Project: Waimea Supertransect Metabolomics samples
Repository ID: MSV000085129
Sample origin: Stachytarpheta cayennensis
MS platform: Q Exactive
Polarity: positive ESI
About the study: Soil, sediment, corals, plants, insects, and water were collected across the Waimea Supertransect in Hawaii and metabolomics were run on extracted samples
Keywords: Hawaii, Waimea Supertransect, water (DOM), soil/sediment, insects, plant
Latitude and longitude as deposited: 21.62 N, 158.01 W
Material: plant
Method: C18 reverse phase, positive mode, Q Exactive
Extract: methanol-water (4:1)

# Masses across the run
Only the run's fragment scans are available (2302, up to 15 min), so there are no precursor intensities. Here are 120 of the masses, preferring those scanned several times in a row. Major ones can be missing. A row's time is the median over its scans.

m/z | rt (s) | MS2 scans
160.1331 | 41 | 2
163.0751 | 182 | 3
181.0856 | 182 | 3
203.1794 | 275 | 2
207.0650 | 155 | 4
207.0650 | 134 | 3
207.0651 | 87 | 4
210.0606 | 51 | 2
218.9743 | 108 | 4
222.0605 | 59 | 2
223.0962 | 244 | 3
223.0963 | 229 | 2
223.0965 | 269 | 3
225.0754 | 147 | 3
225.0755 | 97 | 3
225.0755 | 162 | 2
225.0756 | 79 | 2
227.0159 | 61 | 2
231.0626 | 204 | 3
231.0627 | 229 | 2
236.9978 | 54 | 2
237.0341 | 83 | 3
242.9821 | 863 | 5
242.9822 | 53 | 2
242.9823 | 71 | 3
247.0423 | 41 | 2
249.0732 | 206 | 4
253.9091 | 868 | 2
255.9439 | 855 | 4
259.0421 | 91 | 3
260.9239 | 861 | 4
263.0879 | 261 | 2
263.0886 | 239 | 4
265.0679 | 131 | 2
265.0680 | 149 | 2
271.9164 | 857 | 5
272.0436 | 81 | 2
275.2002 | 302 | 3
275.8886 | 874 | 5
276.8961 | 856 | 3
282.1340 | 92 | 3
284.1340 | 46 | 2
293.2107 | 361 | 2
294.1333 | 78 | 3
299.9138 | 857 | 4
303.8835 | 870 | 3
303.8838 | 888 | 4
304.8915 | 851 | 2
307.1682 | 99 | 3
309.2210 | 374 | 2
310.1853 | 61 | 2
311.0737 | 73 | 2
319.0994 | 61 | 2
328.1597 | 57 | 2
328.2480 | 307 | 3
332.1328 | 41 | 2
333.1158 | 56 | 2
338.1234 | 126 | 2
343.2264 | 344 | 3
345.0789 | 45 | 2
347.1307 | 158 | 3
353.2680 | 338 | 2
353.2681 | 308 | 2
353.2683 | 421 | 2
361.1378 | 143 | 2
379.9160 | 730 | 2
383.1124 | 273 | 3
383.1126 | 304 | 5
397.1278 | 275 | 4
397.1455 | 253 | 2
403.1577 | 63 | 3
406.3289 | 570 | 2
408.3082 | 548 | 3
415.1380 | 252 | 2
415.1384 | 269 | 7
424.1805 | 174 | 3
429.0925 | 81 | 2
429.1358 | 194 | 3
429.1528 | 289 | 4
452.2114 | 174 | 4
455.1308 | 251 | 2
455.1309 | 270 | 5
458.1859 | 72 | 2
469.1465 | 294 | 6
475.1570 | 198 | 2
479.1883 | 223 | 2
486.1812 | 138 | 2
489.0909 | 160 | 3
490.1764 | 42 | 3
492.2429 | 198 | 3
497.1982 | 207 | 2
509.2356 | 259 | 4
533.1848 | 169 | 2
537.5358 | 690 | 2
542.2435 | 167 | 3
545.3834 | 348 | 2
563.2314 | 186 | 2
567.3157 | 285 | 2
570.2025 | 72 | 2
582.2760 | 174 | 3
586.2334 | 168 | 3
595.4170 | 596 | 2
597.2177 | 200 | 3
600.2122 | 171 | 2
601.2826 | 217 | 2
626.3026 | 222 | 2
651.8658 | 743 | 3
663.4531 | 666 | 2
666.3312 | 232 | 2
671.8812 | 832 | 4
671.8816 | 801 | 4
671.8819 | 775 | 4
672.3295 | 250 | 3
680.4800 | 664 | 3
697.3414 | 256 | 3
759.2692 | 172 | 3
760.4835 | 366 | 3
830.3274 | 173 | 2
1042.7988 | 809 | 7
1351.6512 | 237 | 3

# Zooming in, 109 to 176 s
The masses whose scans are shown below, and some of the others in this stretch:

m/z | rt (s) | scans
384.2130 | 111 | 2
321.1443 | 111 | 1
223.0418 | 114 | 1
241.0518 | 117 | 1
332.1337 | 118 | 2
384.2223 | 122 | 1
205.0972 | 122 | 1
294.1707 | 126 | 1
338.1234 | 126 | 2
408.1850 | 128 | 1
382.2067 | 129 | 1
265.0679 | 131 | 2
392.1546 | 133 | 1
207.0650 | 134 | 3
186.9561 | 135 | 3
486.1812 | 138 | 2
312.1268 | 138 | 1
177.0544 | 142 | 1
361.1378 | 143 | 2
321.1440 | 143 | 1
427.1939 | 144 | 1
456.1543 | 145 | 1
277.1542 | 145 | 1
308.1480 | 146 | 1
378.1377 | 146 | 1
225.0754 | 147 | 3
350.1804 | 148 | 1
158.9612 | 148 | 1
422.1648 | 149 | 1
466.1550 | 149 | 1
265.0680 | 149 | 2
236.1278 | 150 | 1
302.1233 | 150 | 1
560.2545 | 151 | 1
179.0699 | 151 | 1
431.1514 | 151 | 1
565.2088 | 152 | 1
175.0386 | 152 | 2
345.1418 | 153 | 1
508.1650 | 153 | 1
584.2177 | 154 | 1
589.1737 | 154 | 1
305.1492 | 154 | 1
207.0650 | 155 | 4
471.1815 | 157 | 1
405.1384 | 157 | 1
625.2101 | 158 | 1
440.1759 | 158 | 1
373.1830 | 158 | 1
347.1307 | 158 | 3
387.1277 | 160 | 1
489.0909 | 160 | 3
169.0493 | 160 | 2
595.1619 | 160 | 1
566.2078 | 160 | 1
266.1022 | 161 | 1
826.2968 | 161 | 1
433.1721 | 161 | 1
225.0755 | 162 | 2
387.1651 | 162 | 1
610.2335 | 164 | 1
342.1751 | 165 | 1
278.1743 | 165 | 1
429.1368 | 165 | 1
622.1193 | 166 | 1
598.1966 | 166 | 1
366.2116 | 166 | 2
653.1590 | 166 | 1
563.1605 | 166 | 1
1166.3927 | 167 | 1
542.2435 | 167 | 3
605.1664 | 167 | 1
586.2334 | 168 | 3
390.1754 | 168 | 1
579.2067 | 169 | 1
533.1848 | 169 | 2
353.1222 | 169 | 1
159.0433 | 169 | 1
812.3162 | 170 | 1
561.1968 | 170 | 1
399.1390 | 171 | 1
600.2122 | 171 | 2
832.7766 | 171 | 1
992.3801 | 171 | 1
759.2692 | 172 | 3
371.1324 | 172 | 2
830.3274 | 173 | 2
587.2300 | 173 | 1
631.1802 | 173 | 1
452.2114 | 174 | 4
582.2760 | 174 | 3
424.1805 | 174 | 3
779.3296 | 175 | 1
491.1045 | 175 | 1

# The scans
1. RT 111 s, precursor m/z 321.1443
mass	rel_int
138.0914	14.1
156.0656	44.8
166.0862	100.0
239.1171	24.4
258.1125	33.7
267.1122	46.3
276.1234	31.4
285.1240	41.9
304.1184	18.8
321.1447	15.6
The ion is C16H21N2O5+. Confidence 0.95.
Fragment ions: 138.0914 C8H12NO+ | 156.0656 C7H10NO3+ | 166.0862 C9H12NO2+ | 239.1171 C15H15N2O+ | 258.1125 C15H16NO3+ | 267.1122 C16H15N2O2+ | 276.1234 C15H18NO4+ | 285.1240 C16H17N2O3+ | 304.1184 C16H18NO5+ | 321.1447 C16H21N2O5+ precursor

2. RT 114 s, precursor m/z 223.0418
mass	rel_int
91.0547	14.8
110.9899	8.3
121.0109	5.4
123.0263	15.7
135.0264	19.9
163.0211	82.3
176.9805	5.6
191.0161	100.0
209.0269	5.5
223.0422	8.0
The ion is C11H11O3S+. Confidence 1.00.
Fragment ions: 91.0547 C7H7+ | 110.9899 C5H3OS+ | 121.0109 C7H5S+ | 123.0263 C7H7S+ | 135.0264 C8H7S+ | 163.0211 C9H7OS+ | 191.0161 C10H7O2S+ | 209.0269 C10H9O3S+ | 223.0422 C11H11O3S+ precursor

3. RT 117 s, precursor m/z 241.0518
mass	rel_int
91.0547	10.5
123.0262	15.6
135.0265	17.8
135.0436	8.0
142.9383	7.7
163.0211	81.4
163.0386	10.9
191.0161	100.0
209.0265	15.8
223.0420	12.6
The ion is C11H13O4S+. Another ion of the same compound would help confirm this. Confidence 0.98.
Fragment ions: 91.0547 C7H7+ | 123.0262 C7H7S+ | 135.0265 C8H7S+ | 135.0436 C8H7O2+ | 163.0211 C9H7OS+ | 163.0386 C9H7O3+ | 191.0161 C10H7O2S+ | 209.0265 C10H9O3S+ | 223.0420 C11H11O3S+

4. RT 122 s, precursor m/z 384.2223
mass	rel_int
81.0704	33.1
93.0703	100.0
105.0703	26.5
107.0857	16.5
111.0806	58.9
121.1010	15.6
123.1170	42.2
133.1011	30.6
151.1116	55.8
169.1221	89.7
Ion C16H34NO9+, likely [M+NH4]+ of C16H30O9; structure open. Confidence 0.99.
Fragment ions: 81.0704 C6H9+ | 93.0703 C7H9+ | 105.0703 C8H9+ | 107.0857 C8H11+ | 111.0806 C7H11O+ | 121.1010 C9H13+ | 123.1170 C9H15+ | 133.1011 C10H13+ | 151.1116 C10H15O+ | 169.1221 C10H17O2+

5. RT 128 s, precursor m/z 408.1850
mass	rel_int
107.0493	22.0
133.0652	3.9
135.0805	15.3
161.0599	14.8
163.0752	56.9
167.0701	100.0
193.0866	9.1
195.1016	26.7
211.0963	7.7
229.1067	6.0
Ranked ion formulas (unconfirmed): C17H30NO10+ 0.58. Top candidate: [M+NH4]+ of C17H26O10. Under C17H30NO10+: assigned ions: 229.1067 C11H17O5+, 211.0963 C11H15O4+, 195.1016 C11H15O3+, 193.0866 C11H13O3+, 167.0701 C9H11O3+, 163.0752 C10H11O2+, 161.0599 C10H9O2+, 135.0805 C9H11O+, 107.0493 C7H7O+.

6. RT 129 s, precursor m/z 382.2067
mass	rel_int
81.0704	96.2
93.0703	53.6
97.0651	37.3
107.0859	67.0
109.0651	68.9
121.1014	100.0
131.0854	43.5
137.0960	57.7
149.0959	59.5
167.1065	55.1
Ion C16H32NO9+, likely [M+NH4]+ of C16H28O9; structure open. Confidence 0.99.
Fragment ions: 81.0704 C6H9+ | 93.0703 C7H9+ | 97.0651 C6H9O+ | 107.0859 C8H11+ | 109.0651 C7H9O+ | 121.1014 C9H13+ | 131.0854 C10H11+ | 137.0960 C9H13O+ | 149.0959 C10H13O+ | 167.1065 C10H15O2+

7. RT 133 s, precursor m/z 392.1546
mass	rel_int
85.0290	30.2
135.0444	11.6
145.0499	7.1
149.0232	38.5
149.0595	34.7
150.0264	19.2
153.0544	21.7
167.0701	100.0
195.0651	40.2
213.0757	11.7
Ion C16H26NO10+, likely [M+NH4]+ of C16H22O10; structure open. Confidence 1.00.
Fragment ions: 85.0290 C4H5O2+ | 135.0444 C8H7O2+ | 145.0499 C6H9O4+ | 149.0232 C8H5O3+ | 149.0595 C9H9O2+ | 153.0544 C8H9O3+ | 167.0701 C9H11O3+ | 195.0651 C10H11O4+ | 213.0757 C10H13O5+

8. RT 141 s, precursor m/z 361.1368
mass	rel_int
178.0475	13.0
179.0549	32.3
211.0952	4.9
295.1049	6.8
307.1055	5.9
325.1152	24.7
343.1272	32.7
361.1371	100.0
Best ion formula, uncertain: C16H22N2NaO6+. Confidence 0.60.
Fragment ions: 178.0475 C7H9NNaO3+ | 179.0549 C6H11O6+ | 343.1272 C16H20N2NaO5+ | 361.1371 C16H22N2NaO6+ precursor

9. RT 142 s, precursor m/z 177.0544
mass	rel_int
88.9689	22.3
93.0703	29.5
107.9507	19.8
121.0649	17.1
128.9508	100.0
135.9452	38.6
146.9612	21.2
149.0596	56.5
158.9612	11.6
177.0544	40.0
Best ion formula, uncertain: C10H9O3+. Some main peaks are unassigned, so the spectrum may be mixed.

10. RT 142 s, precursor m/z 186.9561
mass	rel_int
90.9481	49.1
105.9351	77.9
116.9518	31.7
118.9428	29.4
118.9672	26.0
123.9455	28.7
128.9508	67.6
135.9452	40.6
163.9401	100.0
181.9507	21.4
Reads as inorganic or metal-containing ion. Confidence 0.80.

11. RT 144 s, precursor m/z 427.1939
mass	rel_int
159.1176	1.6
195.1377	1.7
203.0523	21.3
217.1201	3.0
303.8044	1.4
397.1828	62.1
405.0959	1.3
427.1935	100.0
Ion C19H32NaO9+, likely [M+Na]+ of C19H32O9; structure open. Confidence 0.96.
Fragment ions: 203.0523 C6H12NaO6+ | 217.1201 C12H18NaO2+ | 397.1828 C18H30NaO8+ | 427.1935 C19H32NaO9+ precursor

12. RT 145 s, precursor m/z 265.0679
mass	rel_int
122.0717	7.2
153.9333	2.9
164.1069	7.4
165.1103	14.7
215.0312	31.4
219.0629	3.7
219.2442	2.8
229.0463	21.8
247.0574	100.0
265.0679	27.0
Best ion formula, uncertain: C11H14NaO6+. Confidence 0.68.
Ranked candidates for C11H14O6 [M+Na]+: 0.11 COC(=O)C1=COC(O)C2C(CO)=CCC12O (in silico) | 0.06 COC(=O)C1=COC(O)=C2C(C)(O)CCC12O | 0.06 COC(=O)C1=COC(O)C2C(C)=CC(O)C12O | 0.05 COC(=O)C1=COC(O)C2C1C=CC2(O)CO | 0.72 none of these
Fragment ions: 247.0574 C11H12NaO5+ | 265.0679 C11H14NaO6+ precursor

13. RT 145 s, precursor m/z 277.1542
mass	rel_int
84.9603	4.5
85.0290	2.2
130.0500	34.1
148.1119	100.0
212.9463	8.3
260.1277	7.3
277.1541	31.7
Ion C15H21N2O3+, likely [M+H]+ of C15H20N2O3; structure open. Confidence 0.86.
Ranked candidates for C15H20N2O3 [M+H]+: 0.13 NC(CCC(=O)Nc1cccc2c1CCCC2)C(=O)O (in silico) | 0.04 NC(CCC(=O)Nc1ccc2c(c1)CCCC2)C(=O)O (in silico) | 0.83 none of these
Fragment ions: 130.0500 C5H8NO3+ | 148.1119 C10H14N+ | 260.1277 C15H18NO3+ | 277.1541 C15H21N2O3+ precursor

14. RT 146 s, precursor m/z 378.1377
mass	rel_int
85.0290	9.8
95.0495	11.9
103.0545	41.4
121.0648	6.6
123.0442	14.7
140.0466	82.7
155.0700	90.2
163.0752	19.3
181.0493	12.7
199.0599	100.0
Ion C15H24NO10+, likely [M+NH4]+ of C15H20O10; structure open. Confidence 0.72.
Fragment ions: 85.0290 C4H5O2+ | 95.0495 C6H7O+ | 103.0545 C8H7+ | 121.0648 C8H9O+ | 123.0442 C7H7O2+ | 140.0466 C7H8O3+• | 155.0700 C8H11O3+ | 163.0752 C10H11O2+ | 181.0493 C9H9O4+ | 199.0599 C9H11O5+

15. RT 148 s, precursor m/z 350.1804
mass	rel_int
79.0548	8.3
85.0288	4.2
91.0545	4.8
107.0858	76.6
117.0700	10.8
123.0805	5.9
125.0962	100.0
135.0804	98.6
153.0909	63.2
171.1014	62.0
Level 3: related to the [M+NH4]+ ion of Deoxyloganic acid (Not validated), CC1CCC2C(C(=O)O)=COC(OC3OC(CO)C(O)C(O)C3O)C12, with -CO (-27.9949 Da). 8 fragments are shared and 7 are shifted. So [M+NH4]+ of C15H24O8. The scaffold is a hypothesis.
Fragment ions: 79.0548 C6H7+ | 91.0545 C7H7+ | 107.0858 C8H11+ | 117.0700 C9H9+ | 123.0805 C8H11O+ | 125.0962 C8H13O+ | 135.0804 C9H11O+ | 153.0909 C9H13O2+ | 171.1014 C9H15O3+

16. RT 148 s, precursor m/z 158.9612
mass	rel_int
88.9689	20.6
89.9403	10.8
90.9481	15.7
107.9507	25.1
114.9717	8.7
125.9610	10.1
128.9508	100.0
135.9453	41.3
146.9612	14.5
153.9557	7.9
Reads as inorganic or metal-containing ion. Confidence 0.80.

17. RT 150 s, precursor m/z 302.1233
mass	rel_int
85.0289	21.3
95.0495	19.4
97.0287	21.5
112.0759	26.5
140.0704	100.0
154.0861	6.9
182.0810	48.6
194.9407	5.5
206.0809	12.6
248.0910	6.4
The ion is C13H20NO7+. Confidence 1.00.
Fragment ions: 85.0289 C4H5O2+ | 95.0495 C6H7O+ | 97.0287 C5H5O2+ | 112.0759 C6H10NO+ | 140.0704 C7H10NO2+ | 154.0861 C8H12NO2+ | 182.0810 C9H12NO3+ | 206.0809 C11H12NO3+ | 248.0910 C13H14NO4+

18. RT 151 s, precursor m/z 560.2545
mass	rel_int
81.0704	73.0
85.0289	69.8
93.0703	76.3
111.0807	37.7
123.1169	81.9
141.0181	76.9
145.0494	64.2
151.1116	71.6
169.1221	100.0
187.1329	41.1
Ion C22H42NO15+, likely [M+NH4]+ of C22H38O15; structure open. Confidence 0.99.
Fragment ions: 81.0704 C6H9+ | 85.0289 C4H5O2+ | 93.0703 C7H9+ | 111.0807 C7H11O+ | 123.1169 C9H15+ | 141.0181 C6H5O4+ | 145.0494 C6H9O4+ | 151.1116 C10H15O+ | 169.1221 C10H17O2+ | 187.1329 C10H19O3+

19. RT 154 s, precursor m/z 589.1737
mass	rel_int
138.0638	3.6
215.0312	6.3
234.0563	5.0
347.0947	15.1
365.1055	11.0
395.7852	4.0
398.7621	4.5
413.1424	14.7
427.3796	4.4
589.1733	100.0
Ion C23H34NaO16+, likely [M+Na]+ of C23H34O16; structure open. Confidence 0.94.
Fragment ions: 215.0312 C10H8NaO4+ | 347.0947 C12H20NaO10+ | 365.1055 C12H22NaO11+ | 413.1424 C17H26NaO10+ | 589.1733 C23H34NaO16+ precursor

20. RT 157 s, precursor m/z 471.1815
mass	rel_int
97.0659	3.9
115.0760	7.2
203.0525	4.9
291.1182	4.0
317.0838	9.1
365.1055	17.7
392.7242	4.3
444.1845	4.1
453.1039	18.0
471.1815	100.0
Neutral losses: C6H12O6 to 291.1182. Low-mass fragments fit 115.0760 C6H11O2+.

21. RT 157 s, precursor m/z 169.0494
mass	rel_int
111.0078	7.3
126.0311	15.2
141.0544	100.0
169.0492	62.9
Tentatively 2,6-Dimethoxyquinone, COC1=CC(=O)C=C(OC)C1=O or a related isomer (C8H8O4, [M+H]+). Confidence 0.62.
Ranked candidates for C8H8O4 [M+H]+: 0.49 2,6-Dimethoxyquinone, COC1=CC(=O)C=C(OC)C1=O | 0.06 3-methoxy-6-methylcyclohex-5-ene-1,2,4-trione, COC1C(=O)C=C(C)C(=O)C1=O | 0.45 none of these
Fragment ions: 111.0078 C5H3O3+ | 126.0311 C6H6O3+• | 141.0544 C7H9O3+ | 169.0492 C8H9O4+ precursor

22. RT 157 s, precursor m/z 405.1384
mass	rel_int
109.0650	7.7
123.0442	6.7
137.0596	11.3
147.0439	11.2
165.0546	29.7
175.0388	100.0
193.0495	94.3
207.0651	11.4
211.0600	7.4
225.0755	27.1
Ion C17H25O11+, likely [M+H]+ of C17H24O11; structure open. Confidence 0.97.
Ranked candidates for C17H24O11 [M+H]+: 0.09 COC(=O)C1=COC(OC2OC(CO)C(O)C(O)C2O)C2C1C(=O)CC2(C)O (in silico) | 0.07 5,9-epi-7,8-didehydropenstemoside, COC(=O)C1=COC(OC2OC(CO)C(O)C(O)C2O)C2C(C)=CC(O)C12O | 0.07 Feretoside, COC(=O)C1=COC(OC2OC(CO)C(O)C(O)C2O)C2C(CO)=CC(O)C12 | 0.04 COC(=O)C1=COC(OC2OC(CO)C(O)C(O)C2O)C2C1=CC(O)C2(C)O | 0.03 COC(=O)C1=COC(OC2OC(CO)C(O)C(O)C2O)C2C1(O)CC1OC12C | 0.70 none of these
Fragment ions: 109.0650 C7H9O+ | 123.0442 C7H7O2+ | 137.0596 C8H9O2+ | 147.0439 C9H7O2+ | 165.0546 C9H9O3+ | 175.0388 C10H7O3+ | 193.0495 C10H9O4+ | 207.0651 C11H11O4+ | 211.0600 C10H11O5+ | 225.0755 C11H13O5+

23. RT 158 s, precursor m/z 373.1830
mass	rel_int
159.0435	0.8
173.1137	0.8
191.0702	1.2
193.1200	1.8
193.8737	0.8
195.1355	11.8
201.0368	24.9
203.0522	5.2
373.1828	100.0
Ion C16H30NaO8+, likely [M+Na]+ of C16H30O8; structure open. Confidence 1.00. Likely class: Fatty Acyls.
Fragment ions: 191.0702 C11H11O3+ | 193.1200 C10H18NaO2+ | 195.1355 C10H20NaO2+ | 201.0368 C6H10NaO6+ | 203.0522 C6H12NaO6+ | 373.1828 C16H30NaO8+ precursor

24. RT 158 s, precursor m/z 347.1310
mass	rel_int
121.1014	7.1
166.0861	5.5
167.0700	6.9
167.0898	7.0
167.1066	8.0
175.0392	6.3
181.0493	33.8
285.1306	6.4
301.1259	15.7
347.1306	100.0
Ion C13H24NaO9+, likely [M+Na]+ of C13H24O9; structure open. This scan alone may not settle the call. Confidence 0.87.
Fragment ions: 121.1014 C9H13+ | 167.0700 C9H11O3+ | 167.1066 C10H15O2+ | 175.0392 C10H7O3+ | 181.0493 C9H9O4+ | 285.1306 C12H22NaO6+ | 301.1259 C12H22NaO7+ | 347.1306 C13H24NaO9+ precursor

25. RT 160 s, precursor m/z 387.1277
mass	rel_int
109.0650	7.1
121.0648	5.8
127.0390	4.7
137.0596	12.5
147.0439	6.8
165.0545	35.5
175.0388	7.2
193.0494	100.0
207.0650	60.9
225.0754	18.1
Appears at about the same time as scan 22, and together they fit one molecule, C17H24O11, as [M+H]+ there and [M+H-H2O]+ here. That would make the ion C17H23O10+.
Fragment ions: 109.0650 C7H9O+ | 121.0648 C8H9O+ | 127.0390 C6H7O3+ | 137.0596 C8H9O2+ | 147.0439 C9H7O2+ | 165.0545 C9H9O3+ | 175.0388 C10H7O3+ | 193.0494 C10H9O4+ | 207.0650 C11H11O4+ | 225.0754 C11H13O5+

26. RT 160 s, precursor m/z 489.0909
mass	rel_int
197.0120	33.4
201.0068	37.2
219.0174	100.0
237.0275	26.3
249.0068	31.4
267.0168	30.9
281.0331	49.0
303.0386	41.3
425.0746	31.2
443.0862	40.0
Reads as metal adduct ion. Confidence 0.58.

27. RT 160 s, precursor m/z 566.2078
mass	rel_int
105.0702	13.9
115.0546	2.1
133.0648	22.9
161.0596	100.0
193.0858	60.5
Ion C23H36NO15+, likely [M+NH4]+ of C23H32O15; structure open. Confidence 0.99.
Fragment ions: 105.0702 C8H9+ | 133.0648 C9H9O+ | 161.0596 C10H9O2+ | 193.0858 C11H13O3+

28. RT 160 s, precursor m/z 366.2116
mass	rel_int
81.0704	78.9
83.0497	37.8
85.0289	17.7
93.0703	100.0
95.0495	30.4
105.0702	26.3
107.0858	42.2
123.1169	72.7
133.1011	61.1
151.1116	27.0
Ion C16H32NO8+, likely [M+NH4]+ of C16H28O8; structure open. Confidence 0.99.
Fragment ions: 81.0704 C6H9+ | 83.0497 C5H7O+ | 85.0289 C4H5O2+ | 93.0703 C7H9+ | 95.0495 C6H7O+ | 105.0702 C8H9+ | 107.0858 C8H11+ | 123.1169 C9H15+ | 133.1011 C10H13+ | 151.1116 C10H15O+

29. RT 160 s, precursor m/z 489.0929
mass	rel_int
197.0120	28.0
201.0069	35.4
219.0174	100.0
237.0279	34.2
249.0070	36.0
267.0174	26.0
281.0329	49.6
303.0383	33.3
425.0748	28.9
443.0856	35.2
Reads as metal adduct ion. Confidence 0.58.

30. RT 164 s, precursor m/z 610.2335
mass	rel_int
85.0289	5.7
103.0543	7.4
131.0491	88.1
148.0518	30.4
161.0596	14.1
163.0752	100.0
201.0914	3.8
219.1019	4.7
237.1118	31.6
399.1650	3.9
Ion C25H40NO16+, likely [M+NH4]+ of C25H36O16; structure open. Confidence 0.98.
Ranked candidates for C25H36O16 [M+NH4]+: 0.07 COc1cc(C=CCO)ccc1OC(COC1OC(CO)C(O)C(O)C1O)COC1OC(C(=O)O)C(O)C(O)C1O (in silico) | 0.04 COc1cc(C=CCOC2OC(C(=O)O)C(O)C(O)C2O)ccc1OC(CO)COC1OC(CO)C(O)C(O)C1O (in silico) | 0.89 none of these
Fragment ions: 85.0289 C4H5O2+ | 103.0543 C8H7+ | 131.0491 C9H7O+ | 148.0518 C9H8O2+• | 161.0596 C10H9O2+ | 163.0752 C10H11O2+ | 219.1019 C13H15O3+ | 237.1118 C13H17O4+

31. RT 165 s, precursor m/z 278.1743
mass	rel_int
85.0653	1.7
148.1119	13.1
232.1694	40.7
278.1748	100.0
The ion is C16H24NO3+. Confidence 0.96.
Fragment ions: 85.0653 C5H9O+ | 148.1119 C10H14N+ | 232.1694 C15H22NO+ | 278.1748 C16H24NO3+ precursor

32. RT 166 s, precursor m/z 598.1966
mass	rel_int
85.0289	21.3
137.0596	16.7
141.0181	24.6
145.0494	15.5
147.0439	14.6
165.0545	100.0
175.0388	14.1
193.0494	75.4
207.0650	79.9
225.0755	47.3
Ion C23H36NO17+, likely [M+NH4]+ of C23H32O17; structure open. Confidence 0.99.
Fragment ions: 85.0289 C4H5O2+ | 137.0596 C8H9O2+ | 141.0181 C6H5O4+ | 145.0494 C6H9O4+ | 147.0439 C9H7O2+ | 165.0545 C9H9O3+ | 175.0388 C10H7O3+ | 193.0494 C10H9O4+ | 207.0650 C11H11O4+ | 225.0755 C11H13O5+

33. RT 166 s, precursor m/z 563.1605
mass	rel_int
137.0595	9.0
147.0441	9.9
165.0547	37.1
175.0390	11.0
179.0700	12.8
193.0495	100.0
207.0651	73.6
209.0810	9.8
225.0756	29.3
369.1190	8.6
Appears at about the same time as scan 32, and the two masses fit one molecule, C23H32O17, as [M+NH4]+ there and [M+H-H2O]+ here. So this ion is probably C23H31O16+.
Fragment ions: 137.0595 C8H9O2+ | 147.0441 C9H7O2+ | 165.0547 C9H9O3+ | 175.0390 C10H7O3+ | 179.0700 C10H11O3+ | 193.0495 C10H9O4+ | 207.0651 C11H11O4+ | 209.0810 C11H13O4+ | 225.0756 C11H13O5+ | 369.1190 C17H21O9+

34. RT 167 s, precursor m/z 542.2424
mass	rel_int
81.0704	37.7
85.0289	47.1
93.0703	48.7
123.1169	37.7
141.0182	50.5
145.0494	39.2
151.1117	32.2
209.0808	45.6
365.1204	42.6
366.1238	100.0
The ion is C22H40NO14+. Confidence 1.00.
Fragment ions: 81.0704 C6H9+ | 85.0289 C4H5O2+ | 93.0703 C7H9+ | 123.1169 C9H15+ | 141.0182 C6H5O4+ | 145.0494 C6H9O4+ | 151.1117 C10H15O+ | 209.0808 C11H13O4+ | 366.1238 C10H24NO13+

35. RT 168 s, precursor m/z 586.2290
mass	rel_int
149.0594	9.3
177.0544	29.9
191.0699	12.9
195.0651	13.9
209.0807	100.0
Ranked ion formulas (unconfirmed): C30H36NO11+ 0.20.

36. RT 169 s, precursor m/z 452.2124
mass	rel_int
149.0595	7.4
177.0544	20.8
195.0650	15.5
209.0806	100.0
Tentatively 7-O-Ethylmorroniside, CCOC1CC2C(C(=O)OC)=COC(OC3OC(CO)C(O)C(O)C3O)C2C(C)O1 or a related isomer (C19H30O11, [M+NH4]+). Confidence 0.51. Likely class: Prenol lipids.
Ranked candidates for C19H30O11 [M+NH4]+: 0.36 7-O-Ethylmorroniside, CCOC1CC2C(C(=O)OC)=COC(OC3OC(CO)C(O)C(O)C3O)C2C(C)O1 | 0.04 Secologanin dimethyl acetal, C=CC1C(OC2OC(CO)C(O)C(O)C2O)OC=C(C(=O)OC)C1CC(OC)OC | 0.04 CCOC1CC(C)(O)C2C(OC3OC(CO)C(O)C(O)C3O)OC=C(C(=O)OC)C12 (in silico) | 0.03 CCOC1(C)CC(O)C2C(C(=O)OC)=COC(OC3OC(CO)C(O)C(O)C3O)C21 (in silico) | 0.53 none of these
Fragment ions: 149.0595 C9H9O2+ | 177.0544 C10H9O3+ | 195.0650 C10H11O4+ | 209.0806 C11H13O4+

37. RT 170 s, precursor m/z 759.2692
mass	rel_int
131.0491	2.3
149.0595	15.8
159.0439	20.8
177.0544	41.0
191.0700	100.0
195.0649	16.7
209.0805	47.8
Level 4: C34H46O19 | [M+H]+.
Fragment ions: 149.0595 C9H9O2+ | 159.0439 C10H7O2+ | 177.0544 C10H9O3+ | 191.0700 C11H11O3+ | 195.0649 C10H11O4+ | 209.0805 C11H13O4+

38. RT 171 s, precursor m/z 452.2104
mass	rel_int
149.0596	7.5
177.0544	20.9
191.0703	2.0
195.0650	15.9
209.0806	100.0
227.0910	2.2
Tentatively 7-O-Ethylmorroniside, CCOC1CC2C(C(=O)OC)=COC(OC3OC(CO)C(O)C(O)C3O)C2C(C)O1 or a related isomer (C19H30O11, [M+NH4]+). Confidence 0.51.
Ranked candidates for C19H30O11 [M+NH4]+: 0.36 7-O-Ethylmorroniside, CCOC1CC2C(C(=O)OC)=COC(OC3OC(CO)C(O)C(O)C3O)C2C(C)O1 | 0.04 Secologanin dimethyl acetal, C=CC1C(OC2OC(CO)C(O)C(O)C2O)OC=C(C(=O)OC)C1CC(OC)OC | 0.04 CCOC1CC(C)(O)C2C(OC3OC(CO)C(O)C(O)C3O)OC=C(C(=O)OC)C12 (in silico) | 0.03 CCOC1(C)CC(O)C2C(C(=O)OC)=COC(OC3OC(CO)C(O)C(O)C3O)C21 (in silico) | 0.53 none of these
Fragment ions: 149.0596 C9H9O2+ | 177.0544 C10H9O3+ | 195.0650 C10H11O4+ | 209.0806 C11H13O4+

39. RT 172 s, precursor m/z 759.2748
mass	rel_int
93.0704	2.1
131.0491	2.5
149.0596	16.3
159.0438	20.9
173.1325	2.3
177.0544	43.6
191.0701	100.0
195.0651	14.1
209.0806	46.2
Ranked ion formulas (unconfirmed): C40H43N2O13+ 0.25.

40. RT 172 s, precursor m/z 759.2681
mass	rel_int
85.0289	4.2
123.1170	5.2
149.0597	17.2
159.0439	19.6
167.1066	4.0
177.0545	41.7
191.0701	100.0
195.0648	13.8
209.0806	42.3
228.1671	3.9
Ranked ion formulas (unconfirmed): C34H47O19+ 0.41. Low-mass fragments fit 123.1170 C9H15+.

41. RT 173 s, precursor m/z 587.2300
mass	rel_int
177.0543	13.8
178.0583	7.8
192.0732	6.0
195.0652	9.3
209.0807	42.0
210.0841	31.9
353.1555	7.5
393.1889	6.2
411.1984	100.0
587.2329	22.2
Ion C25H40NaO14+, likely [M+Na]+ of C25H40O14; structure open. Confidence 0.98.
Fragment ions: 177.0543 C10H9O3+ | 195.0652 C10H11O4+ | 209.0807 C11H13O4+ | 393.1889 C19H30NaO7+ | 411.1984 C19H32NaO8+ | 587.2329 C25H40NaO14+ precursor

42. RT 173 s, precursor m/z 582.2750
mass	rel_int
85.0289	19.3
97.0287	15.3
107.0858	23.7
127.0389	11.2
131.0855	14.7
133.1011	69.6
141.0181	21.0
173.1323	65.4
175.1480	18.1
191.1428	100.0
Comes out with scan 41, and together they fit one molecule, C25H40O14, as [M+Na]+ there and [M+NH4]+ here. So this ion is probably C25H44NO14+.
Fragment ions: 85.0289 C4H5O2+ | 97.0287 C5H5O2+ | 107.0858 C8H11+ | 127.0389 C6H7O3+ | 131.0855 C10H11+ | 133.1011 C10H13+ | 141.0181 C6H5O4+ | 173.1323 C13H17+ | 175.1480 C13H19+ | 191.1428 C13H19O+

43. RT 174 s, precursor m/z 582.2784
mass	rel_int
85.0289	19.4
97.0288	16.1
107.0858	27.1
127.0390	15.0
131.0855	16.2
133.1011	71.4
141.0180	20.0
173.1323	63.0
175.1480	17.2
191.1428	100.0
Appears at about the same time as scan 41, and together they fit one molecule, C25H40O14, as [M+Na]+ there and [M+NH4]+ here. Going by this scan only: Low-mass fragments fit 173.1323 C13H17+, 133.1011 C10H13+, 131.0855 C10H11+, 127.0390 C6H7O3+, 107.0858 C8H11+, 97.0288 C5H5O2+, 85.0289 C4H5O2+.

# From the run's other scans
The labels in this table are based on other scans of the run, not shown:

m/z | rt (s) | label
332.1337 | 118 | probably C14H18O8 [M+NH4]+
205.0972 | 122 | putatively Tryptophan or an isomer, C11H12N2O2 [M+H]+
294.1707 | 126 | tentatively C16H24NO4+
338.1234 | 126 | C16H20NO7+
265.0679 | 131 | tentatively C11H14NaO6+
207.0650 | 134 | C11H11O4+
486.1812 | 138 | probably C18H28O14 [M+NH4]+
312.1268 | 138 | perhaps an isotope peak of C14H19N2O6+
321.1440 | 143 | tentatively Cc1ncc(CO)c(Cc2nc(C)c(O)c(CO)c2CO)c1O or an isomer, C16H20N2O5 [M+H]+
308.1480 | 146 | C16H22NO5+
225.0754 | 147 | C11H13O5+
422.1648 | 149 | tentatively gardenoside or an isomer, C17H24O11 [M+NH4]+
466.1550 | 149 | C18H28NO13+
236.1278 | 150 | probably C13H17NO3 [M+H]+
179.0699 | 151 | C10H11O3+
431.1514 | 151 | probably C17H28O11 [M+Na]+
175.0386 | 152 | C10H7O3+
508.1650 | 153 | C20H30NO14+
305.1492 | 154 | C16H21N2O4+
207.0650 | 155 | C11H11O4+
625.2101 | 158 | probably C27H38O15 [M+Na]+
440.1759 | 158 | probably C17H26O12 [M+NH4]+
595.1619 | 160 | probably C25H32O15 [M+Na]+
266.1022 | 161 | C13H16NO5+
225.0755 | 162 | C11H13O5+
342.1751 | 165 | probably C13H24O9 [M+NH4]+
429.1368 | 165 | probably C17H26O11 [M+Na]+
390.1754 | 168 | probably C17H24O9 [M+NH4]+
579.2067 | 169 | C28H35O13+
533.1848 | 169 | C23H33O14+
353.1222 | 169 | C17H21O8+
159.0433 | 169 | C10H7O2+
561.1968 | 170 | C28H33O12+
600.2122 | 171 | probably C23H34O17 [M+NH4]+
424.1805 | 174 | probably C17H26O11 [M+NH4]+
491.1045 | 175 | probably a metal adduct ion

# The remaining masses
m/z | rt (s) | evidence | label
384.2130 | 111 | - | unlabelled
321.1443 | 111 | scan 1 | C16H21N2O5+
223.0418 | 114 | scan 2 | C11H11O3S+
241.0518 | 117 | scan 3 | probably C11H13O4S+
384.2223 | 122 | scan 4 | probably C16H30O9 [M+NH4]+
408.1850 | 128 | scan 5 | unlabelled
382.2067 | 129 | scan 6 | probably C16H28O9 [M+NH4]+
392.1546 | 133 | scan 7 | probably C16H22O10 [M+NH4]+
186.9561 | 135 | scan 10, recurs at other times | probably an inorganic or metal-containing ion (perhaps background, or a peak's tail)
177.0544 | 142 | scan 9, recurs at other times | tentatively C10H9O3+ (the spectrum may be mixed) (perhaps background, or a peak's tail)
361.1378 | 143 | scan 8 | tentatively C16H22N2NaO6+
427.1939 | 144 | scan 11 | probably C19H32O9 [M+Na]+
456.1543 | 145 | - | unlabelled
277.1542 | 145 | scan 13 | probably C15H20N2O3 [M+H]+
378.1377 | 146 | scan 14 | probably C15H20O10 [M+NH4]+
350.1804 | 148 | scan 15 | probably C15H24O8 [M+NH4]+
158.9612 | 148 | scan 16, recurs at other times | probably an inorganic or metal-containing ion (perhaps background, or a peak's tail)
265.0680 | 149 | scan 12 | tentatively C11H14NaO6+
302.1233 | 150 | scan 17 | C13H20NO7+
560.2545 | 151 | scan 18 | probably C22H38O15 [M+NH4]+
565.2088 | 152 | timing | probably [M+Na]+ of the molecule that gives 560.2545 (C22H38O15)
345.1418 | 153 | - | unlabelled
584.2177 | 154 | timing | probably [M+NH4]+ of the molecule that gives 589.1737 (C23H34O16)
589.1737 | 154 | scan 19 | probably C23H34O16 [M+Na]+
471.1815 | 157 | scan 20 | unlabelled
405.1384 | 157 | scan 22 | probably C17H24O11 [M+H]+
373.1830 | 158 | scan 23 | probably C16H30O8 [M+Na]+
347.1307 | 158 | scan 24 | probably C13H24O9 [M+Na]+
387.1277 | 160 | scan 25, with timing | probably [M+H-H2O]+ of the molecule that gives 405.1384 (C17H24O11)
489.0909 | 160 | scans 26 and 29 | probably a metal adduct ion
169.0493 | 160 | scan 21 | tentatively 2,6-Dimethoxyquinone or an isomer, C8H8O4 [M+H]+
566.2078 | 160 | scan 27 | probably C23H32O15 [M+NH4]+
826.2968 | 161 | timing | probably [2M+NH4]+ of the molecule that gives 405.1384 (C17H24O11)
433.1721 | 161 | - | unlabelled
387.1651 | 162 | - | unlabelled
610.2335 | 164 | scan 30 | probably C25H36O16 [M+NH4]+
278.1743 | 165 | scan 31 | C16H24NO3+
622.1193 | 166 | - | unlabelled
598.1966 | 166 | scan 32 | probably C23H32O17 [M+NH4]+
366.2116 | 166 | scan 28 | probably C16H28O8 [M+NH4]+
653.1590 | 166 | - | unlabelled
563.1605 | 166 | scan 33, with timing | probably [M+H-H2O]+ of the molecule that gives 598.1966 (C23H32O17)
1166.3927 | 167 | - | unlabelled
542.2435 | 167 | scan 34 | C22H40NO14+
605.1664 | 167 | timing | probably [M+Na]+ of the molecule that gives 600.2122 (C23H34O17)
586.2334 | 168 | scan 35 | unlabelled
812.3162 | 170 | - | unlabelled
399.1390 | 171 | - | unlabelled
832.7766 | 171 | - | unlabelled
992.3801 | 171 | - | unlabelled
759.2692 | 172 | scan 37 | probably C34H46O19 [M+H]+
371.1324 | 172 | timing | probably [M+H-2H2O]+ of the molecule that gives 424.1805 (C17H26O11)
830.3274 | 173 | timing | probably [2M+NH4]+ of the molecule that gives 424.1805 (C17H26O11)
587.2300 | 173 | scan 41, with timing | probably [M+Na]+ of the molecule that gives 582.2760 (C25H40O14)
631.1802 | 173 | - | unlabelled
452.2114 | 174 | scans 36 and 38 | tentatively 7-O-Ethylmorroniside or an isomer, C19H30O11 [M+NH4]+
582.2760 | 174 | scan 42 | probably C25H40O14 [M+NH4]+
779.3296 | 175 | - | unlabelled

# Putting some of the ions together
- At 151 s, 2 masses probably come from one molecule, C22H38O15: 560.2545 [M+NH4]+ and 565.2088 [M+Na]+.
- At 154 s, 2 masses probably come from one molecule, C23H34O16: 589.1737 [M+Na]+ and 584.2177 [M+NH4]+.
- At 157 s, 3 masses probably come from one molecule, C17H24O11: 405.1384 [M+H]+, 387.1277 [M+H-H2O]+ and 826.2968 [2M+NH4]+.
- At 166 s, 2 masses probably come from one molecule, C23H32O17: 598.1966 [M+NH4]+ and 563.1605 [M+H-H2O]+.
- At 171 s, 2 masses probably come from one molecule, C23H34O17: 600.2122 [M+NH4]+ and 605.1664 [M+Na]+.
- At 174 s, 2 masses probably come from one molecule, C25H40O14: 582.2760 [M+NH4]+ and 587.2300 [M+Na]+.
- At 174 s, 3 masses probably come from one molecule, C17H26O11: 424.1805 [M+NH4]+, 371.1324 [M+H-2H2O]+ and 830.3274 [2M+NH4]+.